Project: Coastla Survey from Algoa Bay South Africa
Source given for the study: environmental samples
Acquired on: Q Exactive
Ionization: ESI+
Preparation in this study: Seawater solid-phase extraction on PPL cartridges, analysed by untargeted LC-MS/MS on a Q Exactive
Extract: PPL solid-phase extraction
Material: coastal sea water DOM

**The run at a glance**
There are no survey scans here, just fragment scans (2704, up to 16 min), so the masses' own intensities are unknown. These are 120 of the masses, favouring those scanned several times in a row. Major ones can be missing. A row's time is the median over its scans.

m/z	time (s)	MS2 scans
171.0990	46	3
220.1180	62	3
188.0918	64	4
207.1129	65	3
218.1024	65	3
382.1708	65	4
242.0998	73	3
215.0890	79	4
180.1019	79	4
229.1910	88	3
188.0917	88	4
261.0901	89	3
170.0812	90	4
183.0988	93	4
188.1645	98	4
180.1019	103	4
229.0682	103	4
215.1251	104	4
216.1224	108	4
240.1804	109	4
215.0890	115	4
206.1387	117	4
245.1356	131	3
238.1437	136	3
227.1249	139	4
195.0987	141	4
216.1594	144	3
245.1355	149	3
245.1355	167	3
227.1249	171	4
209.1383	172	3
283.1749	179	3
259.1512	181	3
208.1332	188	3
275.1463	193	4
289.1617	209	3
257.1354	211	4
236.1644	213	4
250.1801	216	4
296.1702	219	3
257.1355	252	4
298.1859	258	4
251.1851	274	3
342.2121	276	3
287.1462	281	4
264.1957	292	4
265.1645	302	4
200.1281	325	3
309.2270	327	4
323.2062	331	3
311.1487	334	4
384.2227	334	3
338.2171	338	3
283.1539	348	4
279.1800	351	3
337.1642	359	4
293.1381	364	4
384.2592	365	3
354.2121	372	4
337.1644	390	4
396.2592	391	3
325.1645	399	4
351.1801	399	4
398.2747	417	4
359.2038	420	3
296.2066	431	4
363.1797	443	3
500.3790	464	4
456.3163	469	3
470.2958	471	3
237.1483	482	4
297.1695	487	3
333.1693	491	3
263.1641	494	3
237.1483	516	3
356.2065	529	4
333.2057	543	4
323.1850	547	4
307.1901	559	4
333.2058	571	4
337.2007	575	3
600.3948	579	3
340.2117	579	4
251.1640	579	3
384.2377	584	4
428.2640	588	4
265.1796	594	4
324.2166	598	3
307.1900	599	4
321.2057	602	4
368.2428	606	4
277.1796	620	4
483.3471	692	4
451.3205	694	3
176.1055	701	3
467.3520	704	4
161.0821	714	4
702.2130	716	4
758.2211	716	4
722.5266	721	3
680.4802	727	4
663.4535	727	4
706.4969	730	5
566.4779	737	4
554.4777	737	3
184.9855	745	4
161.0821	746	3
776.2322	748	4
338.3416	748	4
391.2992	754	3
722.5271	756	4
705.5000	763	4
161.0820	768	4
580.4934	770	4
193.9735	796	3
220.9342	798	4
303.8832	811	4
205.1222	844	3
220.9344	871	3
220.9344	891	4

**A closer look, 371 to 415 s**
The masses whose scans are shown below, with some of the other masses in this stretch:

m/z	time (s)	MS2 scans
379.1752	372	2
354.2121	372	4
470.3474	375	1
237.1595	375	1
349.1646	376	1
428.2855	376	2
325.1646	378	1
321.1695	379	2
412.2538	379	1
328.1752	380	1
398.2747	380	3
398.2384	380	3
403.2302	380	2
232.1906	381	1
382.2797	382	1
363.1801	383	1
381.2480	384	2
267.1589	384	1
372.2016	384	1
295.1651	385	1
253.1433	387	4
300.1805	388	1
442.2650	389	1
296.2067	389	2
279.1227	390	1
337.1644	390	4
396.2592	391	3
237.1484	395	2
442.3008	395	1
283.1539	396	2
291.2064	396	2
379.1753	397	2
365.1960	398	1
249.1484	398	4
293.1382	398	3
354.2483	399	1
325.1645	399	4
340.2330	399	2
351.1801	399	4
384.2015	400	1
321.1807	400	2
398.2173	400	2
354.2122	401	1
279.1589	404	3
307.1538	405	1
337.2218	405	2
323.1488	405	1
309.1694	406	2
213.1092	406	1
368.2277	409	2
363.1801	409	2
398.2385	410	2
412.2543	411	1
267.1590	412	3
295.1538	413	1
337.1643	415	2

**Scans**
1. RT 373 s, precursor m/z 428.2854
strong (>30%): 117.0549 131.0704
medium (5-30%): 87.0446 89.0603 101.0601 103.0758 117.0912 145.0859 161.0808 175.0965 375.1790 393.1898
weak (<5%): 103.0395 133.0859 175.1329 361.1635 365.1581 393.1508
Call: Ion C19H42NO9+, likely [M+NH4]+ of C19H38O9; structure open.
Ranked candidates for C19H38O9 [M+NH4]+:
COC(=O)CCOCCOCCOCCOCCOCCOCCOC(C)C (18%)
CCOCCOCCOCCOCCOCCOCCOCCC(=O)OCC (14%)
something else (68%)
Assigned peaks:
87.0446 = C4H7O2+
89.0603 = C4H9O2+
101.0601 = C5H9O2+
103.0758 = C5H11O2+
117.0549 = C5H9O3+
117.0912 = C6H13O2+
131.0704 = C6H11O3+
145.0859 = C7H13O3+
161.0808 = C7H13O4+
175.0965 = C8H15O4+

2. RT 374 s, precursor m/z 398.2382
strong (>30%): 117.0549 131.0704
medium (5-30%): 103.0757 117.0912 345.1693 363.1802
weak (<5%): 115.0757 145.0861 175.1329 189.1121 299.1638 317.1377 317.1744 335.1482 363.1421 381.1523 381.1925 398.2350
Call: Ion formula probably C17H36NO9+.
Assigned peaks:
103.0757 = C5H11O2+
117.0549 = C5H9O3+
117.0912 = C6H13O2+
131.0704 = C6H11O3+
398.2350 = C17H36NO9+ precursor

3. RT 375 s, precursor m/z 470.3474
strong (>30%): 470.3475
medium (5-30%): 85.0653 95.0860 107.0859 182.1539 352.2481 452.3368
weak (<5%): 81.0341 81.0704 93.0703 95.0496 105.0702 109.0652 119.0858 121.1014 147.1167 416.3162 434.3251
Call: Tentatively CCCCC(O)C(O)C=CC=C(CCCCC1NC(C)CCCC1CC(=O)O)CC(O)CO or a related isomer (C26H47NO6, [M+H]+).
Ranked candidates for C26H47NO6 [M+H]+:
CCCCC(O)C(O)C=CC=C(CCCCC1NC(C)CCCC1CC(=O)O)CC(O)CO (34%)
something else (66%)
Assigned peaks:
81.0341 = C5H5O+
81.0704 = C6H9+
85.0653 = C5H9O+
93.0703 = C7H9+
95.0496 = C6H7O+
95.0860 = C7H11+
105.0702 = C8H9+
107.0859 = C8H11+
109.0652 = C7H9O+
119.0858 = C9H11+
147.1167 = C11H15+
182.1539 = C11H20NO+
352.2481 = C20H34NO4+
416.3162 = C26H42NO3+ loss of 3 H2O
452.3368 = C26H46NO5+ loss of H2O
470.3475 = C26H48NO6+ precursor

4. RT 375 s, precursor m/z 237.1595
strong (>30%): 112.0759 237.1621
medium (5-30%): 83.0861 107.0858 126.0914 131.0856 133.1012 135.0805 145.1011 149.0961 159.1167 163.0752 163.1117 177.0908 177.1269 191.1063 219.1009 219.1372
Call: Ranked ion formulas (unconfirmed): C13H21N2O2+ 0.51. Under C13H21N2O2+: peaks explained: 191.1063 C12H15O2+, 177.1269 C12H17O+, 177.0908 C11H13O2+, 163.1117 C11H15O+, 163.0752 C10H11O2+, 159.1167 C12H15+, 149.0961 C10H13O+, 145.1011 C11H13+, 131.0856 C10H11+, 126.0914 C7H12NO+, 112.0759 C6H10NO+, 107.0858 C8H11+, 83.0861 C6H11+. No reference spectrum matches.

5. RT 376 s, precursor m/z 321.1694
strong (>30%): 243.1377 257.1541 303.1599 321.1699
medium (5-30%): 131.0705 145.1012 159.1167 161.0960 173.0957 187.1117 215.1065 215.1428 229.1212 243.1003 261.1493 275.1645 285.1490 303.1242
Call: Ion C18H25O5+, likely [M+H]+ of C18H24O5; structure open.
Assigned peaks:
131.0705 = C6H11O3+
145.1012 = C11H13+
159.1167 = C12H15+
161.0960 = C11H13O+
173.0957 = C12H13O+
187.1117 = C13H15O+
215.1065 = C14H15O2+
215.1428 = C15H19O+
243.1377 = C16H19O2+ loss of C2H6O3
257.1541 = C17H21O2+ loss of CH2O2 + H2O
261.1493 = C16H21O3+ loss of C2H4O2
275.1645 = C17H23O3+ loss of CH2O2
285.1490 = C18H21O3+ loss of 2 H2O
303.1599 = C18H23O4+ loss of H2O
321.1699 = C18H25O5+ precursor

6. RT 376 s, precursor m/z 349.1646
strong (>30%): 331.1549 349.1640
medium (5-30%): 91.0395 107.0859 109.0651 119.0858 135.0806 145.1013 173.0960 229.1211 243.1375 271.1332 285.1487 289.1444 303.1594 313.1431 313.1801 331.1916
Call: Ion C19H25O6+, likely [M+H]+ of C19H24O6; structure open.
Assigned peaks:
91.0395 = C3H7O3+
107.0859 = C8H11+
109.0651 = C7H9O+
119.0858 = C9H11+
145.1013 = C11H13+
173.0960 = C12H13O+
243.1375 = C16H19O2+
271.1332 = C17H19O3+ loss of C2H6O3
285.1487 = C18H21O3+ loss of CH2O2 + H2O
289.1444 = C17H21O4+ loss of C2H4O2
303.1594 = C18H23O4+ loss of CH2O2
313.1431 = C19H21O4+ loss of 2 H2O
331.1549 = C19H23O5+ loss of H2O
349.1640 = C19H25O6+ precursor

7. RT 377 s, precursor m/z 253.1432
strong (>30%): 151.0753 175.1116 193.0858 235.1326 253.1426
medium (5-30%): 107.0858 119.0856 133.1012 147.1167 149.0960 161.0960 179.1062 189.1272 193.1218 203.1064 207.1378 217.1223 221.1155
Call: Ion C14H21O4+, likely [M+H]+ of C14H20O4; structure open.
Assigned peaks:
107.0858 = C8H11+
119.0856 = C9H11+
147.1167 = C11H15+
149.0960 = C10H13O+
151.0753 = C9H11O2+
161.0960 = C11H13O+ loss of C3H8O3
175.1116 = C12H15O+ loss of C2H6O3
179.1062 = C11H15O2+ loss of C3H6O2
189.1272 = C13H17O+ loss of CH2O2 + H2O
193.0858 = C11H13O3+ loss of C3H8O
193.1218 = C12H17O2+ loss of C2H4O2
203.1064 = C13H15O2+
207.1378 = C13H19O2+ loss of CH2O2
217.1223 = C14H17O2+ loss of 2 H2O
235.1326 = C14H19O3+ loss of H2O
253.1426 = C14H21O4+ precursor

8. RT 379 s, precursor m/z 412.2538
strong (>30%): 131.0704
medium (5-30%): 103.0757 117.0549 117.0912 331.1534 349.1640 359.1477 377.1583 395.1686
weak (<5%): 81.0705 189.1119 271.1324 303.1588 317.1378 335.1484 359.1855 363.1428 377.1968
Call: Ion C18H38NO9+, likely [M+NH4]+ of C18H34O9; structure open.
Assigned peaks:
103.0757 = C5H11O2+
117.0549 = C5H9O3+
117.0912 = C6H13O2+
131.0704 = C6H11O3+

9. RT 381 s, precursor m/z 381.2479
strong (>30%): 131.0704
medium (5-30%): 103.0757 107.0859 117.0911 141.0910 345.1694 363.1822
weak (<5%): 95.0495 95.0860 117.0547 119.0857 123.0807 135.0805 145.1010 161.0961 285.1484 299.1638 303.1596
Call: Ion formula probably C18H37O8+.
Assigned peaks:
95.0860 = C7H11+
103.0757 = C5H11O2+
107.0859 = C8H11+
117.0547 = C5H9O3+
117.0911 = C6H13O2+
119.0857 = C9H11+
123.0807 = C8H11O+
131.0704 = C6H11O3+
141.0910 = C8H13O2+
145.1010 = C11H13+
161.0961 = C11H13O+

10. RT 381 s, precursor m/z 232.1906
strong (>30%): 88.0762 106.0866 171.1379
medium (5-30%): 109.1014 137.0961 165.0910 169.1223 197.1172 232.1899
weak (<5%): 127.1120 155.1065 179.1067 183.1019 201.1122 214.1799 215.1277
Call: [M+H]+ of C12H25NO3; best candidate, uncertain: N,N-bis(2-hydroxyethyl)octanamide, CCCCCCCC(=O)N(CCO)CCO.
Ranked candidates for C12H25NO3 [M+H]+:
N,N-bis(2-hydroxyethyl)octanamide, CCCCCCCC(=O)N(CCO)CCO (61%)
something else (39%)
Assigned peaks:
88.0762 = C4H10NO+
106.0866 = C4H12NO2+
109.1014 = C8H13+
137.0961 = C9H13O+
169.1223 = C10H17O2+
171.1379 = C10H19O2+ loss of C2H7NO
232.1899 = C12H26NO3+ precursor

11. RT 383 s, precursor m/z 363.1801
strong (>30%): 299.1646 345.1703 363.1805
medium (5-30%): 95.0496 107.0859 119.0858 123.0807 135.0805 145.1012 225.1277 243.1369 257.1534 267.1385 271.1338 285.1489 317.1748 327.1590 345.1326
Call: Ion C20H27O6+, likely [M+H]+ of C20H26O6; structure open.
Assigned peaks:
95.0496 = C6H7O+
107.0859 = C8H11+
119.0858 = C9H11+
123.0807 = C8H11O+
145.1012 = C11H13+
225.1277 = C16H17O+
257.1534 = C17H21O2+
267.1385 = C18H19O2+
271.1338 = C17H19O3+ loss of C3H8O3
285.1489 = C18H21O3+ loss of C2H6O3
299.1646 = C19H23O3+ loss of CH2O2 + H2O
317.1748 = C19H25O4+ loss of CH2O2
327.1590 = C20H23O4+ loss of 2 H2O
345.1703 = C20H25O5+ loss of H2O
363.1805 = C20H27O6+ precursor

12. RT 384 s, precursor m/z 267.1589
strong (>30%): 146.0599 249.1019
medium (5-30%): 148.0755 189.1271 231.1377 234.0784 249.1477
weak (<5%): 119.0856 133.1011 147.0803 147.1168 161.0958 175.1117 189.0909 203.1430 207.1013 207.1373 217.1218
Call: Composition C15H23O4+; not identified further.

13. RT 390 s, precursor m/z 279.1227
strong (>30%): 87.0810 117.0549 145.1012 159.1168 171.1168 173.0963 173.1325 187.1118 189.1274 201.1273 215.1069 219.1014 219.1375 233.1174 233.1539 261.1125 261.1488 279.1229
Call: Composition C15H19O5+; not identified further.
Assigned peaks:
87.0810 = C5H11O+
117.0549 = C5H9O3+
145.1012 = C11H13+
159.1168 = C12H15+
171.1168 = C13H15+
173.0963 = C12H13O+
173.1325 = C13H17+
187.1118 = C13H15O+ loss of C2H4O4
189.1274 = C13H17O+ loss of C2H2O4
201.1273 = C14H17O+ loss of CH2O4
215.1069 = C14H15O2+ loss of CH2O2 + H2O
219.1014 = C13H15O3+ loss of C2H4O2
233.1174 = C14H17O3+ loss of CH2O2
261.1125 = C15H17O4+ loss of H2O
279.1229 = C15H19O5+ precursor

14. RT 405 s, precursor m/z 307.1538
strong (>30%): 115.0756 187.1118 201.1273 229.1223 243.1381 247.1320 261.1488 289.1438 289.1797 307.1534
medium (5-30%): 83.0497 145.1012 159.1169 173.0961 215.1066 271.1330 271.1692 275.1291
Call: Composition C17H23O5+; not identified further.
Assigned peaks:
83.0497 = C5H7O+
115.0756 = C6H11O2+
145.1012 = C11H13+
159.1169 = C12H15+
173.0961 = C12H13O+
187.1118 = C13H15O+
201.1273 = C14H17O+
215.1066 = C14H15O2+ loss of C3H8O3
229.1223 = C15H17O2+ loss of C2H6O3
243.1381 = C16H19O2+ loss of CH2O2 + H2O
247.1320 = C15H19O3+ loss of C2H4O2
261.1488 = C16H21O3+ loss of CH2O2
271.1330 = C17H19O3+ loss of 2 H2O
289.1438 = C17H21O4+ loss of H2O
307.1534 = C17H23O5+ precursor

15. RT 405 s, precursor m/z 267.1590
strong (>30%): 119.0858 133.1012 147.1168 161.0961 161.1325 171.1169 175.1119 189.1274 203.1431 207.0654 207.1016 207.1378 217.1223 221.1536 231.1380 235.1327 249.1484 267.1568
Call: Composition C15H23O4+; not identified further.
Assigned peaks:
119.0858 = C9H11+
147.1168 = C11H15+
161.0961 = C11H13O+
161.1325 = C12H17+
171.1169 = C13H15+
175.1119 = C12H15O+ loss of C3H8O3
189.1274 = C13H17O+ loss of C2H6O3
203.1431 = C14H19O+ loss of CH2O2 + H2O
207.1016 = C12H15O3+ loss of C3H8O
207.1378 = C13H19O2+ loss of C2H4O2
217.1223 = C14H17O2+
221.1536 = C14H21O2+ loss of CH2O2
231.1380 = C15H19O2+ loss of 2 H2O
235.1327 = C14H19O3+ loss of CH4O
249.1484 = C15H21O3+ loss of H2O
267.1568 = C15H23O4+ precursor

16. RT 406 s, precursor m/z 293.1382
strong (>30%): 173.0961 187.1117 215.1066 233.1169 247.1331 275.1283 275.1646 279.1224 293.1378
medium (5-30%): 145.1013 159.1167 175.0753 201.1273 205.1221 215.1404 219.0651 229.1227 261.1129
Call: Composition C16H21O5+; not identified further.
Assigned peaks:
145.1013 = C11H13+
159.1167 = C12H15+
173.0961 = C12H13O+
175.0753 = C11H11O2+
187.1117 = C13H15O+
201.1273 = C14H17O+ loss of C2H4O4
205.1221 = C13H17O2+ loss of C3H4O3
215.1066 = C14H15O2+ loss of C2H6O3
219.0651 = C12H11O4+ loss of C4H10O
229.1227 = C15H17O2+ loss of CH2O2 + H2O
233.1169 = C14H17O3+ loss of C2H4O2
247.1331 = C15H19O3+ loss of CH2O2
261.1129 = C15H17O4+ loss of CH4O
275.1283 = C16H19O4+ loss of H2O
279.1224 = C15H19O5+ loss of CH2
293.1378 = C16H21O5+ precursor

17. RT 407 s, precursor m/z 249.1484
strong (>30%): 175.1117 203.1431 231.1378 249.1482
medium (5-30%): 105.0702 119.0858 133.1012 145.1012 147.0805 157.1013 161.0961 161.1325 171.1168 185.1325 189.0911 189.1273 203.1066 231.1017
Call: Composition C15H21O3+; not identified further.
Assigned peaks:
105.0702 = C8H9+
119.0858 = C9H11+
145.1012 = C11H13+
147.0805 = C10H11O+
157.1013 = C12H13+ loss of C3H8O3
161.0961 = C11H13O+ loss of C4H8O2
161.1325 = C12H17+ loss of C3H4O3
171.1168 = C13H15+ loss of C2H6O3
175.1117 = C12H15O+ loss of C3H6O2
185.1325 = C14H17+ loss of CH2O2 + H2O
189.0911 = C12H13O2+ loss of C3H8O
189.1273 = C13H17O+ loss of C2H4O2
203.1066 = C13H15O2+ loss of C2H6O
203.1431 = C14H19O+ loss of CH2O2
231.1378 = C15H19O2+ loss of H2O
249.1482 = C15H21O3+ precursor

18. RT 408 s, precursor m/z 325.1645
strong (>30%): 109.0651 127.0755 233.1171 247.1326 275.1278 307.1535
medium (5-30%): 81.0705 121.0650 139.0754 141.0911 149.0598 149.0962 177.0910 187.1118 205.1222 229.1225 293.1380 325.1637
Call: Ion C17H25O6+, likely [M+H]+ of C17H24O6; structure open.
Assigned peaks:
81.0705 = C6H9+
109.0651 = C7H9O+
121.0650 = C8H9O+
127.0755 = C7H11O2+
139.0754 = C8H11O2+
141.0911 = C8H13O2+
149.0598 = C9H9O2+
149.0962 = C10H13O+
177.0910 = C11H13O2+
187.1118 = C13H15O+
205.1222 = C13H17O2+
229.1225 = C15H17O2+
233.1171 = C14H17O3+ loss of C3H8O3
247.1326 = C15H19O3+ loss of C2H6O3
275.1278 = C16H19O4+
293.1380 = C16H21O5+ loss of CH4O
307.1535 = C17H23O5+ loss of H2O
325.1637 = C17H25O6+ precursor

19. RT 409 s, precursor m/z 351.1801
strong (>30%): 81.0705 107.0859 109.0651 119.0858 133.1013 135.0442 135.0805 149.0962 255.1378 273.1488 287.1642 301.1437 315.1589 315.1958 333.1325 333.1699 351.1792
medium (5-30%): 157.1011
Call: Ion C19H27O6+, likely [M+H]+ of C19H26O6; structure open.
Assigned peaks:
81.0705 = C6H9+
107.0859 = C8H11+
109.0651 = C7H9O+
119.0858 = C9H11+
135.0442 = C8H7O2+
149.0962 = C10H13O+
157.1011 = C12H13+
255.1378 = C17H19O2+
273.1488 = C17H21O3+ loss of C2H6O3
287.1642 = C18H23O3+ loss of CH2O2 + H2O
301.1437 = C18H21O4+
315.1589 = C19H23O4+ loss of 2 H2O
333.1699 = C19H25O5+ loss of H2O
351.1792 = C19H27O6+ precursor

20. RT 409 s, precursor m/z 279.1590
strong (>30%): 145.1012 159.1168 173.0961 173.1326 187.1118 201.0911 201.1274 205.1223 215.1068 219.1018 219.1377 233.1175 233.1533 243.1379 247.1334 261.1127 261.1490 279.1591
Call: Ion C16H23O4+, likely [M+H]+ of C16H22O4; structure open.
Assigned peaks:
145.1012 = C11H13+
159.1168 = C12H15+
173.0961 = C12H13O+
173.1326 = C13H17+
187.1118 = C13H15O+ loss of C3H8O3
201.0911 = C13H13O2+
201.1274 = C14H17O+ loss of C2H6O3
205.1223 = C13H17O2+ loss of C3H6O2
215.1068 = C14H15O2+
219.1018 = C13H15O3+ loss of C3H8O
219.1377 = C14H19O2+ loss of C2H4O2
233.1175 = C14H17O3+ loss of C2H6O
233.1533 = C15H21O2+ loss of CH2O2
243.1379 = C16H19O2+ loss of 2 H2O
247.1334 = C15H19O3+ loss of CH4O
261.1490 = C16H21O3+ loss of H2O
279.1591 = C16H23O4+ precursor

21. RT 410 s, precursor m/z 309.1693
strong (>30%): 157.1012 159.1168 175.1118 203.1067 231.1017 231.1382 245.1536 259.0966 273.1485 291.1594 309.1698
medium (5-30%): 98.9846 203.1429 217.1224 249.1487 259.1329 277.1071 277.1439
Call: Composition C17H25O5+; not identified further.
Assigned peaks:
157.1012 = C12H13+
159.1168 = C12H15+
175.1118 = C12H15O+
203.1067 = C13H15O2+
203.1429 = C14H19O+
217.1224 = C14H17O2+ loss of C3H8O3
231.1017 = C14H15O3+
231.1382 = C15H19O2+ loss of C2H6O3
245.1536 = C16H21O2+ loss of CH2O2 + H2O
249.1487 = C15H21O3+ loss of C2H4O2
259.1329 = C16H19O3+
273.1485 = C17H21O3+ loss of 2 H2O
277.1439 = C16H21O4+ loss of CH4O
291.1594 = C17H23O4+ loss of H2O
309.1698 = C17H25O5+ precursor

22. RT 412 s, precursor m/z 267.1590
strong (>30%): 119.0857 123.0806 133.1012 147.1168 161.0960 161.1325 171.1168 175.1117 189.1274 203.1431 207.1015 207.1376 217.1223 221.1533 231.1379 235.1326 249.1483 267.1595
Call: Composition C15H23O4+; not identified further.
Assigned peaks:
119.0857 = C9H11+
123.0806 = C8H11O+
147.1168 = C11H15+
161.0960 = C11H13O+
161.1325 = C12H17+
171.1168 = C13H15+
175.1117 = C12H15O+ loss of C3H8O3
189.1274 = C13H17O+ loss of C2H6O3
203.1431 = C14H19O+ loss of CH2O2 + H2O
207.1015 = C12H15O3+ loss of C3H8O
207.1376 = C13H19O2+ loss of C2H4O2
217.1223 = C14H17O2+
221.1533 = C14H21O2+ loss of CH2O2
231.1379 = C15H19O2+ loss of 2 H2O
235.1326 = C14H19O3+ loss of CH4O
249.1483 = C15H21O3+ loss of H2O
267.1595 = C15H23O4+ precursor

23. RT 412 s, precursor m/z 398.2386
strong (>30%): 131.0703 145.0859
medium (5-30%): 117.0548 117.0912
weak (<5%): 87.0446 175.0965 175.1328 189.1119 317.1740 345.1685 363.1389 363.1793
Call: Ion C17H36NO9+, likely [M+NH4]+ of C17H32O9; structure open.
Assigned peaks:
87.0446 = C4H7O2+
117.0548 = C5H9O3+
117.0912 = C6H13O2+
131.0703 = C6H11O3+
145.0859 = C7H13O3+

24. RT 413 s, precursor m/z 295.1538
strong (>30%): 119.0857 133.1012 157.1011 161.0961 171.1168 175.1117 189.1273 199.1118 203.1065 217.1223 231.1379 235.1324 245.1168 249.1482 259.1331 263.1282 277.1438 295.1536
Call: Ion C16H23O5+, likely [M+H]+ of C16H22O5; structure open.
Assigned peaks:
119.0857 = C9H11+
157.1011 = C12H13+
161.0961 = C11H13O+
171.1168 = C13H15+
175.1117 = C12H15O+
189.1273 = C13H17O+
199.1118 = C14H15O+
203.1065 = C13H15O2+ loss of C3H8O3
217.1223 = C14H17O2+ loss of C2H6O3
231.1379 = C15H19O2+ loss of CH2O2 + H2O
235.1324 = C14H19O3+ loss of C2H4O2
245.1168 = C15H17O3+
249.1482 = C15H21O3+ loss of CH2O2
259.1331 = C16H19O3+ loss of 2 H2O
263.1282 = C15H19O4+ loss of CH4O
277.1438 = C16H21O4+ loss of H2O
295.1536 = C16H23O5+ precursor

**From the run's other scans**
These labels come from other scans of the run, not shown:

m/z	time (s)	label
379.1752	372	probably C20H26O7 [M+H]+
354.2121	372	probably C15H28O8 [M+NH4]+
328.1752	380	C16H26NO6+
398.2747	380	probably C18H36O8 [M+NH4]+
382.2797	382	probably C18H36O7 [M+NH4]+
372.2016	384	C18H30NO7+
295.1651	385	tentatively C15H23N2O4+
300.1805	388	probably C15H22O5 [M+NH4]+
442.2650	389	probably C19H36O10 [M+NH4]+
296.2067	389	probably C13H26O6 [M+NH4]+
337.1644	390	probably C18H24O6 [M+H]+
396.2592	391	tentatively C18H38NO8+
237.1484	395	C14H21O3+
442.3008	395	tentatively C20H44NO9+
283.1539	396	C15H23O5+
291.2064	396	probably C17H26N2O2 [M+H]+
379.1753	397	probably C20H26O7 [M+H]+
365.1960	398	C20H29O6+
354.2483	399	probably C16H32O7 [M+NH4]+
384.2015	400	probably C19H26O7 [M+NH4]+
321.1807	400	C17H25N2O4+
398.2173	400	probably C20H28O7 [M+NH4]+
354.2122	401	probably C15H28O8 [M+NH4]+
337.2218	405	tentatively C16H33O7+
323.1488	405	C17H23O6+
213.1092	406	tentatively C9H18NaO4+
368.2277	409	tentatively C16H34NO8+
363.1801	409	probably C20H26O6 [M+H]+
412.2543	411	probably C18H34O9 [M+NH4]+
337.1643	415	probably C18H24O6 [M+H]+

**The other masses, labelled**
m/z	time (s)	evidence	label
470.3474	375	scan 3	tentatively CCCCC(O)C(O)C=CC=C(CCCCC1NC(C)CCCC1CC(=O)O)CC(O)CO or an isomer, C26H47NO6 [M+H]+
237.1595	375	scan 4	not assigned
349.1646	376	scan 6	probably C19H24O6 [M+H]+
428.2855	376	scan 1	probably C19H38O9 [M+NH4]+
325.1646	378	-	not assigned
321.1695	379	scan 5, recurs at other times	probably C18H24O5 [M+H]+ (perhaps background, or a peak's tail)
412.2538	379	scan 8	probably C18H34O9 [M+NH4]+
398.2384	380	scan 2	tentatively C17H36NO9+
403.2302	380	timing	probably [M+Na]+ of the molecule that gives 398.2747 (C18H36O8)
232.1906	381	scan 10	tentatively N,N-bis(2-hydroxyethyl)octanamide, C12H25NO3 [M+H]+, usually a lab contaminant
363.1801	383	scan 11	probably C20H26O6 [M+H]+
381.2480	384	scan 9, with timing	probably [M+H]+ of the molecule that gives 398.2747 (C18H36O8)
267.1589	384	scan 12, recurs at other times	probably C15H23O4+ (perhaps background, or a peak's tail)
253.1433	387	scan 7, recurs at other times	probably C14H20O4 [M+H]+ (perhaps background, or a peak's tail)
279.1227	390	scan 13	C15H19O5+
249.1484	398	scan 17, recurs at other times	C15H21O3+ (perhaps background, or a peak's tail)
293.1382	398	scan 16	C16H21O5+
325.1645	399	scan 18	probably C17H24O6 [M+H]+
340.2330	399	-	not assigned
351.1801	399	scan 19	probably C19H26O6 [M+H]+
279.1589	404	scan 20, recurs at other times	probably C16H22O4 [M+H]+ (perhaps background, or a peak's tail)
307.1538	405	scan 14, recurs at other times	C17H23O5+ (perhaps background, or a peak's tail)
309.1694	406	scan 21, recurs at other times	C17H25O5+ (perhaps background, or a peak's tail)
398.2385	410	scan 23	probably C17H32O9 [M+NH4]+
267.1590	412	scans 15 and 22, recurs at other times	C15H23O4+ (perhaps background, or a peak's tail)
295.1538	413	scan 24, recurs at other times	probably C16H22O5 [M+H]+ (perhaps background, or a peak's tail)

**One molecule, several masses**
- At 380 s, 3 masses probably come from one molecule, C18H36O8: 398.2747 [M+NH4]+, 381.2480 [M+H]+ and 403.2302 [M+Na]+.